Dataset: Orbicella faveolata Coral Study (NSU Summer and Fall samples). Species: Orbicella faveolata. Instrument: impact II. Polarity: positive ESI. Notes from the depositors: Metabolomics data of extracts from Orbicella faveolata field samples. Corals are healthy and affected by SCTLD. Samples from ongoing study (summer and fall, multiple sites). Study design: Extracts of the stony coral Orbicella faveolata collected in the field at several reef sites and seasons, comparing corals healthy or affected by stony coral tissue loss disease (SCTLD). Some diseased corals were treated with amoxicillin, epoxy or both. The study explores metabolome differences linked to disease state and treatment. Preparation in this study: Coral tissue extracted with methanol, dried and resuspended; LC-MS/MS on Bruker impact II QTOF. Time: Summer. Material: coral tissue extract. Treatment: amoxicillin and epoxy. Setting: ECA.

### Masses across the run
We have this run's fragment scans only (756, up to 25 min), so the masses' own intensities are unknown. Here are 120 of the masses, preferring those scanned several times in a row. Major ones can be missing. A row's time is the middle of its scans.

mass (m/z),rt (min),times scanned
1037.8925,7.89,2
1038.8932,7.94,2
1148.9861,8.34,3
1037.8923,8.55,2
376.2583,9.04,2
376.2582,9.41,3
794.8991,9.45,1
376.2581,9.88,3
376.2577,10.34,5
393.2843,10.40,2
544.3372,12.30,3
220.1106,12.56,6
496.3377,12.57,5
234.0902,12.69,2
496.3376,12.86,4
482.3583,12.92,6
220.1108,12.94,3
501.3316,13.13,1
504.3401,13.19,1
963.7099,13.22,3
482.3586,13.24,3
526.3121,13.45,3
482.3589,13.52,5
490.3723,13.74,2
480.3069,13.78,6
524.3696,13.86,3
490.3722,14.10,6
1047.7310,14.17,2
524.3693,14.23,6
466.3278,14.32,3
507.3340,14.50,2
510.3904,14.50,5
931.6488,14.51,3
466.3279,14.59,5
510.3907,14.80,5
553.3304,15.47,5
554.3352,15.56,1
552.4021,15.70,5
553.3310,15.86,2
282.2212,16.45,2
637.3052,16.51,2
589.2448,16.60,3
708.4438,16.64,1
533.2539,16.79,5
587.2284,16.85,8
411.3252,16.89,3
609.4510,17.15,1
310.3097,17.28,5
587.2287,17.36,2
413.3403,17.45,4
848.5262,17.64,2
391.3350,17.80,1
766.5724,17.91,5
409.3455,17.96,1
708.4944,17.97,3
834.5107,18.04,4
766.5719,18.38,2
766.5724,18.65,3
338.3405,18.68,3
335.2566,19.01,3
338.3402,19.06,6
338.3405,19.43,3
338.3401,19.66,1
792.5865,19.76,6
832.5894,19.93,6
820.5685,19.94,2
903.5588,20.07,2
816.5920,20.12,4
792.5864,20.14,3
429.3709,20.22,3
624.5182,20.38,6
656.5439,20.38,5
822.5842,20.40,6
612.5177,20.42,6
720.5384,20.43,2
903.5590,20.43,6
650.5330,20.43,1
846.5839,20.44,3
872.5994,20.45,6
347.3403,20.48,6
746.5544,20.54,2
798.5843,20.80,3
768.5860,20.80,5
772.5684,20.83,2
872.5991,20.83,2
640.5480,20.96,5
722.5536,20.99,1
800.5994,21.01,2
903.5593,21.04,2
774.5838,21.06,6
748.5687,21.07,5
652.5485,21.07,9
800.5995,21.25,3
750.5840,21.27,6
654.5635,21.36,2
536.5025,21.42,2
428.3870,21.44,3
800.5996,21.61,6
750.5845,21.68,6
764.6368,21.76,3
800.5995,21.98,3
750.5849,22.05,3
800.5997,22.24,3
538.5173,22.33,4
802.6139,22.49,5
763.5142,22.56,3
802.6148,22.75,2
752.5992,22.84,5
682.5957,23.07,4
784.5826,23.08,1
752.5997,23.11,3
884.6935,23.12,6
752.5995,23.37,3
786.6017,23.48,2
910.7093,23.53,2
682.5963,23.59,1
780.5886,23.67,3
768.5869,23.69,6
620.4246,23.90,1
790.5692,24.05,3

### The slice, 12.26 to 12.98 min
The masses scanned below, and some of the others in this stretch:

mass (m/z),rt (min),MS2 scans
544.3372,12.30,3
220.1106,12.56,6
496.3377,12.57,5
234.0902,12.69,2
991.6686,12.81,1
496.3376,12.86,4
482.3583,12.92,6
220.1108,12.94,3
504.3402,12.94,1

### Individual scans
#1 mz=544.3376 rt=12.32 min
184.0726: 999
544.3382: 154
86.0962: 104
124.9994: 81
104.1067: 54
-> Tentatively the lipid LPC 20:4 (C28H50NO7P, [M+H]+).
Peak formulas, by exact mass:
- 86.0962: C5H12N+
- 104.1067: C5H14NO+
- 124.9994: C2H6O4P+
- 544.3382: C28H51NO7P+ precursor

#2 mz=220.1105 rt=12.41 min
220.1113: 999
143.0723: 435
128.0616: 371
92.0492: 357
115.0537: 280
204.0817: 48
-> Likely N-phenyl-2H-naphthalen-1-imine, C1=Cc2ccccc2C(=Nc2ccccc2)C1 (C16H13N, [M+H]+). Class: Naphthalenes.
Chance of each structure for C16H13N [M+H]+:
- N-phenyl-2H-naphthalen-1-imine, C1=Cc2ccccc2C(=Nc2ccccc2)C1 0.72
- N-phenyl-1H-naphthalen-2-imine, C1=Cc2ccccc2CC1=Nc1ccccc1 0.06
- not listed 0.22
Peak formulas, by exact mass:
- 92.0492: C6H6N+
- 115.0537: C9H7+
- 128.0616: C10H8+•
- 143.0723: C10H9N+•
- 204.0817: C15H10N+ loss of CH4
- 220.1113: C16H14N+ precursor

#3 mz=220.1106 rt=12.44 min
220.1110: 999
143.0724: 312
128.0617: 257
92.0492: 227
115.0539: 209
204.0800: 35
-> Likely N-phenyl-2H-naphthalen-1-imine, C1=Cc2ccccc2C(=Nc2ccccc2)C1 (C16H13N, [M+H]+). Class: Naphthalenes.
Chance of each structure for C16H13N [M+H]+:
- N-phenyl-2H-naphthalen-1-imine, C1=Cc2ccccc2C(=Nc2ccccc2)C1 0.72
- N-phenyl-1H-naphthalen-2-imine, C1=Cc2ccccc2CC1=Nc1ccccc1 0.06
- not listed 0.22
Peak formulas, by exact mass:
- 92.0492: C6H6N+
- 115.0539: C9H7+
- 128.0617: C10H8+•
- 143.0724: C10H9N+•
- 204.0800: C15H10N+ loss of CH4
- 220.1110: C16H14N+ precursor

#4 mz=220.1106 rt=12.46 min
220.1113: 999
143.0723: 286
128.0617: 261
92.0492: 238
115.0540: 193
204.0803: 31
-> Likely N-phenyl-2H-naphthalen-1-imine, C1=Cc2ccccc2C(=Nc2ccccc2)C1 (C16H13N, [M+H]+).
Chance of each structure for C16H13N [M+H]+:
- N-phenyl-2H-naphthalen-1-imine, C1=Cc2ccccc2C(=Nc2ccccc2)C1 0.72
- N-phenyl-1H-naphthalen-2-imine, C1=Cc2ccccc2CC1=Nc1ccccc1 0.06
- not listed 0.22
Peak formulas, by exact mass:
- 92.0492: C6H6N+
- 115.0540: C9H7+
- 128.0617: C10H8+•
- 143.0723: C10H9N+•
- 204.0803: C15H10N+ loss of CH4
- 220.1113: C16H14N+ precursor

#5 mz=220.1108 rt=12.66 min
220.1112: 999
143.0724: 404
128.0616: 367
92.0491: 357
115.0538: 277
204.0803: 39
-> Likely N-phenyl-2H-naphthalen-1-imine, C1=Cc2ccccc2C(=Nc2ccccc2)C1 (C16H13N, [M+H]+). Class: Naphthalenes.
Chance of each structure for C16H13N [M+H]+:
- N-phenyl-2H-naphthalen-1-imine, C1=Cc2ccccc2C(=Nc2ccccc2)C1 0.72
- N-phenyl-1H-naphthalen-2-imine, C1=Cc2ccccc2CC1=Nc1ccccc1 0.06
- not listed 0.22
Peak formulas, by exact mass:
- 92.0491: C6H6N+
- 115.0538: C9H7+
- 128.0616: C10H8+•
- 143.0724: C10H9N+•
- 204.0803: C15H10N+ loss of CH4
- 220.1112: C16H14N+ precursor

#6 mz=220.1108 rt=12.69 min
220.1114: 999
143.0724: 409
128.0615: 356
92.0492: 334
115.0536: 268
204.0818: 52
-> Likely N-phenyl-2H-naphthalen-1-imine, C1=Cc2ccccc2C(=Nc2ccccc2)C1 (C16H13N, [M+H]+). Class: Naphthalenes.
Chance of each structure for C16H13N [M+H]+:
- N-phenyl-2H-naphthalen-1-imine, C1=Cc2ccccc2C(=Nc2ccccc2)C1 0.72
- N-phenyl-1H-naphthalen-2-imine, C1=Cc2ccccc2CC1=Nc1ccccc1 0.06
- not listed 0.22
Peak formulas, by exact mass:
- 92.0492: C6H6N+
- 115.0536: C9H7+
- 128.0615: C10H8+•
- 143.0724: C10H9N+•
- 204.0818: C15H10N+ loss of CH4
- 220.1114: C16H14N+ precursor

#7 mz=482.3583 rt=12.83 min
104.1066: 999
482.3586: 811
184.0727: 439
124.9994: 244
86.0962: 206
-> Probably LPC O-16:0, C24H52NO6P, as [M+H]+.
Peak formulas, by exact mass:
- 86.0962: C5H12N+
- 104.1066: C5H14NO+
- 124.9994: C2H6O4P+
- 482.3586: C24H53NO6P+ precursor

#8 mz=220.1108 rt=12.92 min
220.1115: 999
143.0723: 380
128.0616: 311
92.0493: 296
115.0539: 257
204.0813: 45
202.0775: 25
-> Likely N-phenyl-2H-naphthalen-1-imine, C1=Cc2ccccc2C(=Nc2ccccc2)C1 (C16H13N, [M+H]+).
Chance of each structure for C16H13N [M+H]+:
- N-phenyl-2H-naphthalen-1-imine, C1=Cc2ccccc2C(=Nc2ccccc2)C1 0.72
- N-phenyl-1H-naphthalen-2-imine, C1=Cc2ccccc2CC1=Nc1ccccc1 0.06
- not listed 0.22
Peak formulas, by exact mass:
- 92.0493: C6H6N+
- 115.0539: C9H7+
- 128.0616: C10H8+•
- 143.0723: C10H9N+•
- 204.0813: C15H10N+ loss of CH4
- 220.1115: C16H14N+ precursor

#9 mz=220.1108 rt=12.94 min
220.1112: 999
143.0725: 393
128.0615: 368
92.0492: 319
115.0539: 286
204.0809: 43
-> Likely N-phenyl-2H-naphthalen-1-imine, C1=Cc2ccccc2C(=Nc2ccccc2)C1 (C16H13N, [M+H]+). Class: Naphthalenes.
Chance of each structure for C16H13N [M+H]+:
- N-phenyl-2H-naphthalen-1-imine, C1=Cc2ccccc2C(=Nc2ccccc2)C1 0.72
- N-phenyl-1H-naphthalen-2-imine, C1=Cc2ccccc2CC1=Nc1ccccc1 0.06
- not listed 0.22
Peak formulas, by exact mass:
- 92.0492: C6H6N+
- 115.0539: C9H7+
- 128.0615: C10H8+•
- 143.0725: C10H9N+•
- 204.0809: C15H10N+ loss of CH4
- 220.1112: C16H14N+ precursor

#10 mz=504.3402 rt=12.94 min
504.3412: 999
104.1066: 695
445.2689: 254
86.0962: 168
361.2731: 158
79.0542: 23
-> Elutes with scan 7, and the two masses fit one molecule, C24H52NO6P, as [M+H]+ there and [M+Na]+ here. Tentatively the lipid LPC O-16:0 (C24H52NO6P, [M+Na]+).
Peak formulas, by exact mass:
- 86.0962: C5H12N+
- 104.1066: C5H14NO+
- 445.2689: C21H43NaO6P+ loss of C3H9N
- 504.3412: C24H52NNaO6P+ precursor

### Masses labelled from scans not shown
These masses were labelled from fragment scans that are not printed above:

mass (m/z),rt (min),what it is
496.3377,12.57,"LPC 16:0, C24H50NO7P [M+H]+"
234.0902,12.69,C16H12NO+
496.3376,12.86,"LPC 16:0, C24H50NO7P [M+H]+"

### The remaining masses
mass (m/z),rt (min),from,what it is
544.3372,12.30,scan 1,"tentatively LPC 20:4, C28H50NO7P [M+H]+"
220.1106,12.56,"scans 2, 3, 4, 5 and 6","likely N-phenyl-2H-naphthalen-1-imine, C16H13N [M+H]+"
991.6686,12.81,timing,probably [2M+H]+ of the molecule that gives 496.3376 (LPC 16:0)
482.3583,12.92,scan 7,"likely LPC O-16:0, C24H52NO6P [M+H]+"
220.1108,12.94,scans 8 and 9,"likely N-phenyl-2H-naphthalen-1-imine, C16H13N [M+H]+"
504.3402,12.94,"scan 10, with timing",probably [M+Na]+ of the molecule that gives 482.3583 (likely LPC O-16:0)

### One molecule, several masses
- At 12.86 min, 2 masses probably come from one molecule, LPC 16:0 (C24H50NO7P): 496.3376 [M+H]+ and 991.6686 [2M+H]+.
- At 12.92 min, 2 masses probably come from one molecule, likely LPC O-16:0 (C24H52NO6P): 482.3583 [M+H]+ and 504.3402 [M+Na]+.